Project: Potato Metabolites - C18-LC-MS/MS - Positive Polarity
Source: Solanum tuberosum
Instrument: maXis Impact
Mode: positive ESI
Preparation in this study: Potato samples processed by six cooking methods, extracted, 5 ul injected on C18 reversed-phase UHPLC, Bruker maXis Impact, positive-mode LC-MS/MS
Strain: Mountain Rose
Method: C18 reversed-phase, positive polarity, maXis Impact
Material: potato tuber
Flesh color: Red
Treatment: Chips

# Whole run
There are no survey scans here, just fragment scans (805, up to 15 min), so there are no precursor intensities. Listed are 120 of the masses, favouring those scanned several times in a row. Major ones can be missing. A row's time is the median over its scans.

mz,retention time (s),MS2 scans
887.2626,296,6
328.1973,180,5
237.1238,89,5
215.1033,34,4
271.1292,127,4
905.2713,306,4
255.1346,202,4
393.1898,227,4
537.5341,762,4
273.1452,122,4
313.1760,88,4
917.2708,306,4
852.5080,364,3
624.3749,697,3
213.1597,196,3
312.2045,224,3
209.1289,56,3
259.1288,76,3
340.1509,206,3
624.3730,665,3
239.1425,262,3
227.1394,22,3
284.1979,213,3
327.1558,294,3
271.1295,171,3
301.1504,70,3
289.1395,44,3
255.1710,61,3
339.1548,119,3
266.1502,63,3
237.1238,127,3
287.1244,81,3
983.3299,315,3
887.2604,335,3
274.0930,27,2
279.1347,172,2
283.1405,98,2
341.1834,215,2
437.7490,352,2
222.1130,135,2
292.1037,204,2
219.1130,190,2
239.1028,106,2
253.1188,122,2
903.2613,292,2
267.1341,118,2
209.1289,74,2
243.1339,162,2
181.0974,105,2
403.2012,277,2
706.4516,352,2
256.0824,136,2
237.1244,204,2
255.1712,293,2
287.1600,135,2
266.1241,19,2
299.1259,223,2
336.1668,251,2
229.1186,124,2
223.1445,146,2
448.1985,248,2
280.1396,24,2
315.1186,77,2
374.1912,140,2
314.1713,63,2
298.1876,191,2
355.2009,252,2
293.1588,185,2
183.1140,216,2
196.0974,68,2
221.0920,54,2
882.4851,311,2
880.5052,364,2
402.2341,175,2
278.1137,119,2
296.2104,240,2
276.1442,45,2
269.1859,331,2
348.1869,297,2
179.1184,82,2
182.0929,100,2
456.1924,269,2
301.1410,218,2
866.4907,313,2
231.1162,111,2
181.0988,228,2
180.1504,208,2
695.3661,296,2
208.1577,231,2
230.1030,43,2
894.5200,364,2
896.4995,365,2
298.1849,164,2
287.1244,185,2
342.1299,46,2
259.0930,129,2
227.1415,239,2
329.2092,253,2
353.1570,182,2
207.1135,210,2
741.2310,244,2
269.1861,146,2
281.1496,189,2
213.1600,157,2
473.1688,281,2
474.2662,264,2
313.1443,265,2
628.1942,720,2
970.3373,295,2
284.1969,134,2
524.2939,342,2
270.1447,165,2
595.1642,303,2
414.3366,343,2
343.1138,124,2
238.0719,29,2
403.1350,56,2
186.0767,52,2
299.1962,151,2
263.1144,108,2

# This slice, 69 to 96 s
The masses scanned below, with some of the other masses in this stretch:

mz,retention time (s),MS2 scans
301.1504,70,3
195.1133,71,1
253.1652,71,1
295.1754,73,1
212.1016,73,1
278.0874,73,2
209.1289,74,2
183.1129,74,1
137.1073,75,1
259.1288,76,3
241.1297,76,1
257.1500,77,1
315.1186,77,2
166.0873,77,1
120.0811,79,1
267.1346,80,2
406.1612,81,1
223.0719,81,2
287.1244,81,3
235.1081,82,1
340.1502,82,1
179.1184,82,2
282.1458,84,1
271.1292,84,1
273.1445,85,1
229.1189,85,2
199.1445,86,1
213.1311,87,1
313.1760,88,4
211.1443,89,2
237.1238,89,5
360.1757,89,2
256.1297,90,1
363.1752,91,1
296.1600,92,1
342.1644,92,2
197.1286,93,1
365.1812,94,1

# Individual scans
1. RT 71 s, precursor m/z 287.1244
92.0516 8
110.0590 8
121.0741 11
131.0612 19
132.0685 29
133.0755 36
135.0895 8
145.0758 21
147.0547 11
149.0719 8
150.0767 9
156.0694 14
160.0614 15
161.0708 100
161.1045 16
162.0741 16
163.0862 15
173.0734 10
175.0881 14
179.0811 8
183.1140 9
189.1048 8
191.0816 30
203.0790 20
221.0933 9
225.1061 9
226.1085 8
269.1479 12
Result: Ion formula probably C12H19N2O6+.
Peaks: m/z 110.0590 C6H8NO+ | m/z 131.0612 C8H7N2+ | m/z 132.0685 C8H8N2+• | m/z 133.0755 C8H9N2+ | m/z 145.0758 C9H9N2+ | m/z 147.0547 C8H7N2O+ | m/z 149.0719 C8H9N2O+ | m/z 150.0767 C5H12NO4+ | m/z 160.0614 C6H10NO4+ | m/z 161.0708 C9H9N2O+ | m/z 163.0862 C9H11N2O+ | m/z 179.0811 C9H11N2O2+ | m/z 183.1140 C9H15N2O2+ | m/z 191.0816 C10H11N2O2+ | m/z 221.0933 C11H13N2O3+ | m/z 226.1085 C11H16NO4+ (CH3NO2 lost)

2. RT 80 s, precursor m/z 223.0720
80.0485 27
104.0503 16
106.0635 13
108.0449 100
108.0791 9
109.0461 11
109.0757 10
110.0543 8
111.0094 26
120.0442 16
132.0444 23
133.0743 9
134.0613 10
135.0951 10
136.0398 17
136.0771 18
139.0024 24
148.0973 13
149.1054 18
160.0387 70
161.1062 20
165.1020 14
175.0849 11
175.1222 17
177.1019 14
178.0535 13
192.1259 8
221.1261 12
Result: Ion formula probably C10H11N2O4+.
Peaks: m/z 80.0485 C5H6N+ | m/z 104.0503 C7H6N+ | m/z 108.0449 C6H6NO+ | m/z 109.0757 C6H9N2+ | m/z 120.0442 C7H6NO+ | m/z 132.0444 C8H6NO+ (C2H5NO3 lost) | m/z 136.0398 C7H6NO2+ (C3H5NO2 lost) | m/z 160.0387 C9H6NO2+ (CH5NO2 lost)

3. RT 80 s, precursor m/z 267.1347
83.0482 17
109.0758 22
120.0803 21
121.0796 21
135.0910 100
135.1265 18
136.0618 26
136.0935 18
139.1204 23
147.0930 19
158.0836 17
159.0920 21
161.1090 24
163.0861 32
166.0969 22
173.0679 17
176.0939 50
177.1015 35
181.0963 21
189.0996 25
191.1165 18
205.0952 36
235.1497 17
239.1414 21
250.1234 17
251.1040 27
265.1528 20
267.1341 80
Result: Ion formula probably C13H19N2O4+. This ion alone may not settle the call.
Peaks: m/z 83.0482 C5H7O+ | m/z 109.0758 C6H9N2+ | m/z 120.0803 C8H10N+ | m/z 136.0618 C7H8N2O+• | m/z 158.0836 C10H10N2+• | m/z 159.0920 C10H11N2+ | m/z 163.0861 C9H11N2O+ | m/z 176.0939 C10H12N2O+• | m/z 177.1015 C10H13N2O+ (C3H6O3 lost) | m/z 181.0963 C9H13N2O2+ (C4H6O2 lost) | m/z 191.1165 C11H15N2O+ (C2H4O3 lost) | m/z 251.1040 C12H15N2O4+ (CH4 lost) | m/z 267.1341 precursor

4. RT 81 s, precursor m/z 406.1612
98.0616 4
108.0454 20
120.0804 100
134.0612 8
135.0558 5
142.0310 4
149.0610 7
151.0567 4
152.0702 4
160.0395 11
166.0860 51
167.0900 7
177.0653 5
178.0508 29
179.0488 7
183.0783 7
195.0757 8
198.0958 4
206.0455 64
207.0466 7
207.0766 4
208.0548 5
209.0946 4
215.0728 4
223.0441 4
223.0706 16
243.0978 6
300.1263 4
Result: Ion C19H24N3O7+, likely [M+H]+ of C19H23N3O7; structure open.
Peaks: m/z 108.0454 C6H6NO+ | m/z 120.0804 C8H10N+ | m/z 135.0558 C7H7N2O+ | m/z 152.0702 C8H10NO2+ | m/z 160.0395 C9H6NO2+ | m/z 166.0860 C9H12NO2+ | m/z 177.0653 C9H9N2O2+ | m/z 178.0508 C9H8NO3+ | m/z 179.0488 C13H7O+ | m/z 195.0757 C9H11N2O3+ | m/z 206.0455 C10H8NO4+ | m/z 207.0766 C10H11N2O3+ | m/z 208.0548 C5H10N3O6+ | m/z 223.0706 C10H11N2O4+ | m/z 243.0978 C10H15N2O5+

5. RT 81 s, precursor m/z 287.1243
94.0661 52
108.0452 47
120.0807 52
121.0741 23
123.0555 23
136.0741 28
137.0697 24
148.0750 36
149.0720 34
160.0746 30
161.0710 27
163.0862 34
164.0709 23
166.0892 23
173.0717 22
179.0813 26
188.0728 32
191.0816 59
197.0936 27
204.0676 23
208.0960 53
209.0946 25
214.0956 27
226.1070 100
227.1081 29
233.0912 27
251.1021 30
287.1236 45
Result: Ion C12H19N2O6+, likely [M+H]+ of C12H18N2O6; structure open.
Peaks: m/z 94.0661 C6H8N+ | m/z 108.0452 C6H6NO+ | m/z 120.0807 C8H10N+ | m/z 123.0555 C6H7N2O+ | m/z 137.0697 C7H9N2O+ | m/z 148.0750 C9H10NO+ | m/z 149.0720 C8H9N2O+ | m/z 160.0746 C10H10NO+ | m/z 161.0710 C9H9N2O+ | m/z 163.0862 C9H11N2O+ | m/z 164.0709 C9H10NO2+ | m/z 173.0717 C10H9N2O+ | m/z 179.0813 C9H11N2O2+ | m/z 191.0816 C10H11N2O2+ | m/z 208.0960 C11H14NO3+ (CH5NO3 lost) | m/z 214.0956 C9H14N2O4+• | m/z 226.1070 C11H16NO4+ (CH3NO2 lost) | m/z 233.0912 C12H13N2O3+ (3 H2O lost) | m/z 251.1021 C12H15N2O4+ (2 H2O lost) | m/z 287.1236 precursor

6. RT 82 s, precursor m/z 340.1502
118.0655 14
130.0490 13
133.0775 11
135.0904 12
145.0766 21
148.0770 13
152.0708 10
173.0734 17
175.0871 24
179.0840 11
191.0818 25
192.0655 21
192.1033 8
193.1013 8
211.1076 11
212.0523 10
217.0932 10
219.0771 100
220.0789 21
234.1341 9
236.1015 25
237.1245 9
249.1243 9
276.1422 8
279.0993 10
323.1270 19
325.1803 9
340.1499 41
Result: Ion C15H22N3O6+, likely [M+H]+ of C15H21N3O6; structure open.
Peaks: m/z 118.0655 C8H8N+ | m/z 130.0490 C5H8NO3+ | m/z 145.0766 C9H9N2+ | m/z 152.0708 C8H10NO2+ | m/z 175.0871 C10H11N2O+ | m/z 191.0818 C10H11N2O2+ | m/z 192.0655 C10H10NO3+ | m/z 192.1033 C11H14NO2+ | m/z 211.1076 C10H15N2O3+ | m/z 219.0771 C11H11N2O3+ | m/z 236.1015 C11H14N3O3+ | m/z 237.1245 C12H17N2O3+ | m/z 249.1243 C13H17N2O3+ (C2H5NO3 lost) | m/z 279.0993 C13H15N2O5+ (C2H7NO lost) | m/z 340.1499 precursor

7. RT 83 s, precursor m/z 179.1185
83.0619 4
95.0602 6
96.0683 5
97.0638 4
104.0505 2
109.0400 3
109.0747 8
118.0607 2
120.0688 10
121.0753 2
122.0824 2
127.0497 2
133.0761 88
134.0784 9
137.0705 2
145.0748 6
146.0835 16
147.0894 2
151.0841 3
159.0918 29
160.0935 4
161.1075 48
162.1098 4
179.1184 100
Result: The ion is C10H15N2O+.
Peaks: m/z 95.0602 C5H7N2+ (C5H8O lost) | m/z 97.0638 C6H9O+ (C4H6N2 lost) | m/z 120.0688 C7H8N2+• | m/z 133.0761 C8H9N2+ (C2H6O lost) | m/z 145.0748 C9H9N2+ | m/z 146.0835 C9H10N2+• | m/z 161.1075 C10H13N2+ (H2O lost) | m/z 179.1184 precursor

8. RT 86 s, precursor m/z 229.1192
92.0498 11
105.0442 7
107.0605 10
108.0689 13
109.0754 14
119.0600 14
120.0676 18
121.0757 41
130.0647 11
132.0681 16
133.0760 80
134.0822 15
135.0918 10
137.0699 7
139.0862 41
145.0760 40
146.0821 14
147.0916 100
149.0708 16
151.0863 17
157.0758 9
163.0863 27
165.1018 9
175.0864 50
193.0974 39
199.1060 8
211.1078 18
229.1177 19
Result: Ion C10H17N2O4+, likely [M+H]+ of C10H16N2O4; structure open. Likely class: Diazines.
Peaks: m/z 92.0498 C6H6N+ | m/z 105.0442 C6H5N2+ | m/z 107.0605 C6H7N2+ | m/z 108.0689 C6H8N2+• | m/z 109.0754 C6H9N2+ | m/z 119.0600 C7H7N2+ | m/z 120.0676 C7H8N2+• | m/z 121.0757 C7H9N2+ | m/z 130.0647 C9H8N+ | m/z 132.0681 C8H8N2+• | m/z 133.0760 C8H9N2+ | m/z 137.0699 C7H9N2O+ (C3H8O3 lost) | m/z 139.0862 C7H11N2O+ (C3H6O3 lost) | m/z 145.0760 C9H9N2+ | m/z 149.0708 C8H9N2O+ | m/z 151.0863 C8H11N2O+ (C2H6O3 lost) | m/z 157.0758 C10H9N2+ | m/z 163.0863 C9H11N2O+ | m/z 165.1018 C9H13N2O+ (CH2O2 + H2O lost) | m/z 175.0864 C10H11N2O+ (3 H2O lost) | m/z 193.0974 C10H13N2O2+ (2 H2O lost) | m/z 199.1060 C9H15N2O3+ (CH2O lost) | m/z 211.1078 C10H15N2O3+ (H2O lost) | m/z 229.1177 precursor

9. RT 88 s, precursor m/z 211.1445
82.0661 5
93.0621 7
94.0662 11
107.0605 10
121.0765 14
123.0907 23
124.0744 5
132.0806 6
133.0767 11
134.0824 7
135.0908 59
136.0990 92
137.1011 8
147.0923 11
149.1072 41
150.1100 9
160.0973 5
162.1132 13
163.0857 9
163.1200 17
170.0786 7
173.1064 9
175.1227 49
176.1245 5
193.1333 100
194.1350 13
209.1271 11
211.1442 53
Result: Ion C11H19N2O2+, likely [M+H]+ of C11H18N2O2; structure open.
Peaks: m/z 82.0661 C5H8N+ | m/z 94.0662 C6H8N+ | m/z 107.0605 C6H7N2+ | m/z 121.0765 C7H9N2+ (C4H10O2 lost) | m/z 123.0907 C7H11N2+ (C4H8O2 lost) | m/z 124.0744 C7H10NO+ (C4H9NO lost) | m/z 132.0806 C9H10N+ | m/z 133.0767 C8H9N2+ | m/z 136.0990 C8H12N2+• | m/z 149.1072 C9H13N2+ (C2H6O2 lost) | m/z 163.0857 C9H11N2O+ | m/z 175.1227 C11H15N2+ (2 H2O lost) | m/z 193.1333 C11H17N2O+ (H2O lost) | m/z 211.1442 precursor

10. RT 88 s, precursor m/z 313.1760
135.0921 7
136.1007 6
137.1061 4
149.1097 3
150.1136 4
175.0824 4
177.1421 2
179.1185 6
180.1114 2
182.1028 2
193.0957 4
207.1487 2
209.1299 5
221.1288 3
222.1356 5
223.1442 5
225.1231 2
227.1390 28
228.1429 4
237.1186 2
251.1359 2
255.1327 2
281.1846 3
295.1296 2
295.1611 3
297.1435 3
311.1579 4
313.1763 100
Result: Formula candidates: C15H25N2O5+, score 0.31.

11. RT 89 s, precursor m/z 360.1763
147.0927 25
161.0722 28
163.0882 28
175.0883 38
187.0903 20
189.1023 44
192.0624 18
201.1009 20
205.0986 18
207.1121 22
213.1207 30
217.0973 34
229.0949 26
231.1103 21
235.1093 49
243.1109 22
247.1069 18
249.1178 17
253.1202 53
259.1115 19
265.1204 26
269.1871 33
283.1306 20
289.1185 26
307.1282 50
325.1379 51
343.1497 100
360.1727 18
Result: Ion formula probably C15H26N3O7+.
Peaks: m/z 189.1023 C11H13N2O+ | m/z 192.0624 C5H10N3O5+ | m/z 201.1009 C12H13N2O+ | m/z 207.1121 C11H15N2O2+ | m/z 217.0973 C12H13N2O2+ | m/z 229.0949 C10H15NO5+• | m/z 235.1093 C12H15N2O3+ | m/z 243.1109 C14H15N2O2+ | m/z 247.1069 C13H15N2O3+ | m/z 269.1871 C14H25N2O3+ (CHNO4 lost) | m/z 283.1306 C13H19N2O5+ (C2H7NO2 lost) | m/z 289.1185 C15H17N2O4+ | m/z 307.1282 C15H19N2O5+ (2 H2O + NH3 lost) | m/z 325.1379 C15H21N2O6+ (H2O + NH3 lost) | m/z 343.1497 C15H23N2O7+ (NH3 lost) | m/z 360.1727 precursor

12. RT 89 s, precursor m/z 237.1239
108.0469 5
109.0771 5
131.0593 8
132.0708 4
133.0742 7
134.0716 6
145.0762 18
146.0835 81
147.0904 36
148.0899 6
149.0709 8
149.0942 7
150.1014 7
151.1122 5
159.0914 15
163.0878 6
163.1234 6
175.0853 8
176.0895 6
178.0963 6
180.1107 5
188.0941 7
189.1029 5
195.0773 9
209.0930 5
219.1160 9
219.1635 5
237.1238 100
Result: The ion is C12H17N2O3+.
Peaks: m/z 109.0771 C6H9N2+ | m/z 131.0593 C8H7N2+ | m/z 145.0762 C9H9N2+ (C3H8O3 lost) | m/z 146.0835 C9H10N2+• | m/z 149.0709 C8H9N2O+ (C4H8O2 lost) | m/z 151.1122 C10H15O+ (C2H2N2O2 lost) | m/z 159.0914 C10H11N2+ (C2H6O3 lost) | m/z 163.1234 C10H15N2+ (C2H2O3 lost) | m/z 175.0853 C10H11N2O+ (C2H6O2 lost) | m/z 189.1029 C11H13N2O+ (CH4O2 lost) | m/z 195.0773 C9H11N2O3+ (C3H6 lost) | m/z 209.0930 C10H13N2O3+ (C2H4 lost) | m/z 237.1238 precursor

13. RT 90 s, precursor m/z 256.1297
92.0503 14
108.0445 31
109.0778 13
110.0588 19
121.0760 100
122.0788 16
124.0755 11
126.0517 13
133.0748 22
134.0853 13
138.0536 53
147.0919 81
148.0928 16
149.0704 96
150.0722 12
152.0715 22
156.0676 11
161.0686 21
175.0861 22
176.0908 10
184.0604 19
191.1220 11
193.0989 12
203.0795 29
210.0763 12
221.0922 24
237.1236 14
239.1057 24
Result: The ion is C11H18N3O4+.
Peaks: m/z 92.0503 C6H6N+ | m/z 108.0445 C6H6NO+ | m/z 110.0588 C6H8NO+ | m/z 121.0760 C7H9N2+ | m/z 124.0755 C7H10NO+ | m/z 133.0748 C8H9N2+ | m/z 138.0536 C7H8NO2+ | m/z 149.0704 C8H9N2O+ | m/z 152.0715 C8H10NO2+ | m/z 156.0676 C10H8N2+• | m/z 175.0861 C10H11N2O+ | m/z 184.0604 C8H10NO4+ (C3H8N2 lost) | m/z 210.0763 C10H12NO4+ (CH6N2 lost) | m/z 221.0922 C11H13N2O3+ (H2O + NH3 lost)

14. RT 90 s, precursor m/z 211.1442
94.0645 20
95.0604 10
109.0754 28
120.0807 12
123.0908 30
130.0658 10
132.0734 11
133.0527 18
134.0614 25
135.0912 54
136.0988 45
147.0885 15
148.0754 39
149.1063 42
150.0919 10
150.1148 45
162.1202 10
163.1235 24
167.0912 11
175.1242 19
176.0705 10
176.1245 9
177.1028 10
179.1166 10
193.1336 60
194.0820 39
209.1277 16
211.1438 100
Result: The ion is C11H19N2O2+.
Peaks: m/z 94.0645 C6H8N+ | m/z 95.0604 C5H7N2+ | m/z 109.0754 C6H9N2+ | m/z 120.0807 C8H10N+ (C3H9NO2 lost) | m/z 123.0908 C7H11N2+ (C4H8O2 lost) | m/z 130.0658 C9H8N+ | m/z 133.0527 C8H7NO+• | m/z 136.0988 C8H12N2+• | m/z 148.0754 C9H10NO+ | m/z 149.1063 C9H13N2+ (C2H6O2 lost) | m/z 150.0919 C9H12NO+ (C2H7NO lost) | m/z 150.1148 C9H14N2+• | m/z 163.1235 C10H15N2+ (CH4O2 lost) | m/z 175.1242 C11H15N2+ (2 H2O lost) | m/z 177.1028 C10H13N2O+ | m/z 179.1166 C10H15N2O+ (CH4O lost) | m/z 193.1336 C11H17N2O+ (H2O lost) | m/z 211.1438 precursor

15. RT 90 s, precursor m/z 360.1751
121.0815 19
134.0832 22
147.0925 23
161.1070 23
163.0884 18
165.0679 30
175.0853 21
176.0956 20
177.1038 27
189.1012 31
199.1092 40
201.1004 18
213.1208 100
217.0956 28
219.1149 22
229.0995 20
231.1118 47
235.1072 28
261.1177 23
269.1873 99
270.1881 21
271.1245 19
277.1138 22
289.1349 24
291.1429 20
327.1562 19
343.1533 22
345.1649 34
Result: Small ions: 161.1070 C10H13N2+.

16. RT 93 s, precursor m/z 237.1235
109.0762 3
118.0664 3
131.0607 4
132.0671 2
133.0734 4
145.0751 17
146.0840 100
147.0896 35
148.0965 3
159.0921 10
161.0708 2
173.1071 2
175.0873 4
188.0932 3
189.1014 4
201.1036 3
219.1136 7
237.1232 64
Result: The ion is C12H17N2O3+.
Peaks: m/z 131.0607 C8H7N2+ | m/z 145.0751 C9H9N2+ (C3H8O3 lost) | m/z 146.0840 C9H10N2+• | m/z 159.0921 C10H11N2+ (C2H6O3 lost) | m/z 175.0873 C10H11N2O+ (C2H6O2 lost) | m/z 219.1136 C12H15N2O2+ (H2O lost) | m/z 237.1232 precursor

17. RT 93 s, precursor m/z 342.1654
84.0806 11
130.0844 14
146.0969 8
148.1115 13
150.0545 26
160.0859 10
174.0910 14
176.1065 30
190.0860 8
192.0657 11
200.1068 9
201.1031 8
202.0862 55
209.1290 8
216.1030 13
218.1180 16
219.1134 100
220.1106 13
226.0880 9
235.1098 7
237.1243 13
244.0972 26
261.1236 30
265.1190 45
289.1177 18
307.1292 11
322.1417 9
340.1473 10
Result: Ion formula probably C15H24N3O6+.
Peaks: m/z 84.0806 C5H10N+ | m/z 146.0969 C10H12N+ | m/z 148.1115 C10H14N+ | m/z 150.0545 C8H8NO2+ | m/z 160.0859 C9H10N3+ | m/z 174.0910 C11H12NO+ | m/z 176.1065 C11H14NO+ | m/z 190.0860 C11H12NO2+ | m/z 192.0657 C10H10NO3+ | m/z 200.1068 C13H14NO+ | m/z 201.1031 C12H13N2O+ | m/z 202.0862 C12H12NO2+ | m/z 209.1290 C11H17N2O2+ | m/z 216.1030 C13H14NO2+ | m/z 218.1180 C13H16NO2+ | m/z 219.1134 C12H15N2O2+ | m/z 220.1106 C13H16O3+• | m/z 237.1243 C12H17N2O3+ | m/z 244.0972 C14H14NO3+ | m/z 261.1236 C14H17N2O3+ | m/z 265.1190 C13H17N2O4+ (C2H7NO2 lost) | m/z 289.1177 C15H17N2O4+ (2 H2O + NH3 lost) | m/z 307.1292 C15H19N2O5+ (H2O + NH3 lost)

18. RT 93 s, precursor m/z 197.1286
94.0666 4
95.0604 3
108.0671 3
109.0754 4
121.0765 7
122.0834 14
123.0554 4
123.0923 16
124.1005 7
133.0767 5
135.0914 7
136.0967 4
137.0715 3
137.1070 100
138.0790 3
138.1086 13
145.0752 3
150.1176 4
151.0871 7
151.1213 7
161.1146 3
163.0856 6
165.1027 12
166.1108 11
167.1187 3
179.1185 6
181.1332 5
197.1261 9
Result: The ion is C10H17N2O2+.
Peaks: m/z 109.0754 C6H9N2+ (C4H8O2 lost) | m/z 121.0765 C7H9N2+ (C3H8O2 lost) | m/z 122.0834 C7H10N2+• | m/z 123.0923 C7H11N2+ (C3H6O2 lost) | m/z 133.0767 C8H9N2+ | m/z 137.1070 C8H13N2+ (C2H4O2 lost) | m/z 151.0871 C8H11N2O+ (C2H6O lost) | m/z 163.0856 C9H11N2O+ | m/z 165.1027 C9H13N2O+ (CH4O lost) | m/z 166.1108 C9H14N2O+• | m/z 179.1185 C10H15N2O+ (H2O lost) | m/z 197.1261 precursor

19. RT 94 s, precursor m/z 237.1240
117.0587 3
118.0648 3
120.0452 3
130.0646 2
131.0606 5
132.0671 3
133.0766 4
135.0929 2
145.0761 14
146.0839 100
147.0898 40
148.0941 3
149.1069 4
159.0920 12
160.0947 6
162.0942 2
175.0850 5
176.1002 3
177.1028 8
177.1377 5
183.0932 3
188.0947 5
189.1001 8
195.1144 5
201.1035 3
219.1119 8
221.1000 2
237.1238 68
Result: Ion C12H17N2O3+, likely [M+H]+ of C12H16N2O3; structure open.
Peaks: m/z 131.0606 C8H7N2+ | m/z 133.0766 C8H9N2+ | m/z 145.0761 C9H9N2+ (C3H8O3 lost) | m/z 146.0839 C9H10N2+• | m/z 159.0920 C10H11N2+ (C2H6O3 lost) | m/z 177.1028 C10H13N2O+ (C2H4O2 lost) | m/z 219.1119 C12H15N2O2+ (H2O lost) | m/z 237.1238 precursor

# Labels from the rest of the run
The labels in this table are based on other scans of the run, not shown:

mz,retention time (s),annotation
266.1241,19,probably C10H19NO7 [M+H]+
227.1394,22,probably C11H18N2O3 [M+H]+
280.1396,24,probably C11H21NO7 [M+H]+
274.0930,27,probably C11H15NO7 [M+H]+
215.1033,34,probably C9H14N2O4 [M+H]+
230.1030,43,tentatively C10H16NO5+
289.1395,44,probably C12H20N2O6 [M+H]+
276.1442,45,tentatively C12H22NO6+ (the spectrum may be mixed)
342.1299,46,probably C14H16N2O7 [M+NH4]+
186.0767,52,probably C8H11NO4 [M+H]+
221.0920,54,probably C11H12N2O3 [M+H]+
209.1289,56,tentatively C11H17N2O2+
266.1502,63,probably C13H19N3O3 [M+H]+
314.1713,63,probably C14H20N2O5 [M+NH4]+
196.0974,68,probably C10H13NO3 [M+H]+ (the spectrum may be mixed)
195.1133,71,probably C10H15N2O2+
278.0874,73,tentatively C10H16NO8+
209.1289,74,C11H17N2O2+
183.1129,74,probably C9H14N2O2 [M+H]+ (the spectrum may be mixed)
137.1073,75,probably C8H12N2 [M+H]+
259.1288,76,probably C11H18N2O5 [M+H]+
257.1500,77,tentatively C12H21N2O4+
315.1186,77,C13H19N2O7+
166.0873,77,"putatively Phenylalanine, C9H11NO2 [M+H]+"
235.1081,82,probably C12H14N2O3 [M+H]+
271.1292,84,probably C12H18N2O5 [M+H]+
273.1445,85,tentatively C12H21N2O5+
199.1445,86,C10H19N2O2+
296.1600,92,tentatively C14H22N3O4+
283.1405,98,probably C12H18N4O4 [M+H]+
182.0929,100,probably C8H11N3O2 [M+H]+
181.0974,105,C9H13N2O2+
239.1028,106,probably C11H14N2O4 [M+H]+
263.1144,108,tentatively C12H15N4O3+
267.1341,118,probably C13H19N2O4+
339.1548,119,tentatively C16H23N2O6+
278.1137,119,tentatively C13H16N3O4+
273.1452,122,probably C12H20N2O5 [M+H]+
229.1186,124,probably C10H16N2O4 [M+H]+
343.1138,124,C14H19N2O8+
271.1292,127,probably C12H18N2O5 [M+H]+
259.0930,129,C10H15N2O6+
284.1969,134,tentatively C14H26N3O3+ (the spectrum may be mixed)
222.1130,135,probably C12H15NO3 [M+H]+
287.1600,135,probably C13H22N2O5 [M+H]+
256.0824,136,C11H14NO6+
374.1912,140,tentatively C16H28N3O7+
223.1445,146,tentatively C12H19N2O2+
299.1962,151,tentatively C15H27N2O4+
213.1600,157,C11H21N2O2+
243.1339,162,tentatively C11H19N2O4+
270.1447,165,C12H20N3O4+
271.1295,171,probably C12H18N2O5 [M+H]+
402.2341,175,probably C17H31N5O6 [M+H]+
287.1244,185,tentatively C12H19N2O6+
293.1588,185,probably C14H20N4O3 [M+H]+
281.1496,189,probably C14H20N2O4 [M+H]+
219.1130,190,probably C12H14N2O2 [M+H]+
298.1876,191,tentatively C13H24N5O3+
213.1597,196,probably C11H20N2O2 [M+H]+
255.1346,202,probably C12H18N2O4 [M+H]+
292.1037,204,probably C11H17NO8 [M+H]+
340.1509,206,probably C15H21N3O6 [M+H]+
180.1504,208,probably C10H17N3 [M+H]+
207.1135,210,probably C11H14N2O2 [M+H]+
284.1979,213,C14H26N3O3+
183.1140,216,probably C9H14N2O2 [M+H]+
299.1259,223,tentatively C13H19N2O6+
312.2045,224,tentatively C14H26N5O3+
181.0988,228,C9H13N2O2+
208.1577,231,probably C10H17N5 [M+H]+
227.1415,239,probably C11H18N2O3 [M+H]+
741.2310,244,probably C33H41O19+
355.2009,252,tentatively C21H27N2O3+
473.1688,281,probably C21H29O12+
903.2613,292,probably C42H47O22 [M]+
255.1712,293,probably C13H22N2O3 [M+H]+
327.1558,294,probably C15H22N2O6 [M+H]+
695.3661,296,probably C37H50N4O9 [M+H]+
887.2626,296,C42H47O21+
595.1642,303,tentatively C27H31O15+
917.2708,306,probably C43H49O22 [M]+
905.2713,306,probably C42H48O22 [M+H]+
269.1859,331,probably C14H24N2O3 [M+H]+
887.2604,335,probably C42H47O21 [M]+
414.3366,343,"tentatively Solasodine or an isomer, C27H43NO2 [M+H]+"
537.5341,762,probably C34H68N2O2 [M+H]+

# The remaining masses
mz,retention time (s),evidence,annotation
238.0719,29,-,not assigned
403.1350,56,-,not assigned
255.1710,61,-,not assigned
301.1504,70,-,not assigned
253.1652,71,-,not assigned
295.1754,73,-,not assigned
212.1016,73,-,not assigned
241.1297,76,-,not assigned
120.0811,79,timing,probably [M+H-NH3]+ of the molecule that gives 137.1073 (C8H12N2)
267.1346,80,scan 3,tentatively C13H19N2O4+
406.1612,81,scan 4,probably C19H23N3O7 [M+H]+
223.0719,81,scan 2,tentatively C10H11N2O4+
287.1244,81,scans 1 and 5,probably C12H18N2O6 [M+H]+
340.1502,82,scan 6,probably C15H21N3O6 [M+H]+
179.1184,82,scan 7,C10H15N2O+
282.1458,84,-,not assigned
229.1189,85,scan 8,probably C10H16N2O4 [M+H]+
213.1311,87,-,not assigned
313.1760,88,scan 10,not assigned
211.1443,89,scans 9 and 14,probably C11H18N2O2 [M+H]+
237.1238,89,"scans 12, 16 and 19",probably C12H16N2O3 [M+H]+
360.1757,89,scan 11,tentatively C15H26N3O7+
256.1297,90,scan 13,C11H18N3O4+
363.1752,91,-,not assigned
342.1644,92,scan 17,tentatively C15H24N3O6+
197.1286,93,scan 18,C10H17N2O2+
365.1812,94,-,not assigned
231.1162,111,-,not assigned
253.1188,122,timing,probably [M+H-H2O]+ of the molecule that gives 271.1292 (C12H18N2O5)
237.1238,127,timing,probably [M+H-2H2O]+ of the molecule that gives 273.1452 (C12H20N2O5)
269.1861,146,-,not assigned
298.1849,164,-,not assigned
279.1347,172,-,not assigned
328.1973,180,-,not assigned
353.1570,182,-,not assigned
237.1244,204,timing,probably [M+H-H2O]+ of the molecule that gives 255.1346 (C12H18N2O4)
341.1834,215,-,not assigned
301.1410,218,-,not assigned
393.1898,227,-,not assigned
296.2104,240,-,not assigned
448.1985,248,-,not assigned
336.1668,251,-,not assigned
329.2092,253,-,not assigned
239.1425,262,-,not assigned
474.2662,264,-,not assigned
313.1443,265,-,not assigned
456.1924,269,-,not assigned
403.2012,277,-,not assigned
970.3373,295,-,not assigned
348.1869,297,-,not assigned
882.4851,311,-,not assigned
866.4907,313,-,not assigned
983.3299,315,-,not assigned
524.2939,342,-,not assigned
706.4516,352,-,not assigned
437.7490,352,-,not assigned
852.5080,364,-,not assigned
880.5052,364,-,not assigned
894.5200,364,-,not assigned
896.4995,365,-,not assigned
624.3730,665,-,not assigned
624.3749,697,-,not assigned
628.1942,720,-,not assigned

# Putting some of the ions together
- At 75 s, 2 masses probably come from one molecule, C8H12N2: 137.1073 [M+H]+ and 120.0811 [M+H-NH3]+.
- At 122 s, 2 masses probably come from one molecule, C12H20N2O5: 273.1452 [M+H]+ and 237.1238 [M+H-2H2O]+.
- At 127 s, 2 masses probably come from one molecule, C12H18N2O5: 271.1292 [M+H]+ and 253.1188 [M+H-H2O]+.
- At 202 s, 2 masses probably come from one molecule, C12H18N2O4: 255.1346 [M+H]+ and 237.1244 [M+H-H2O]+.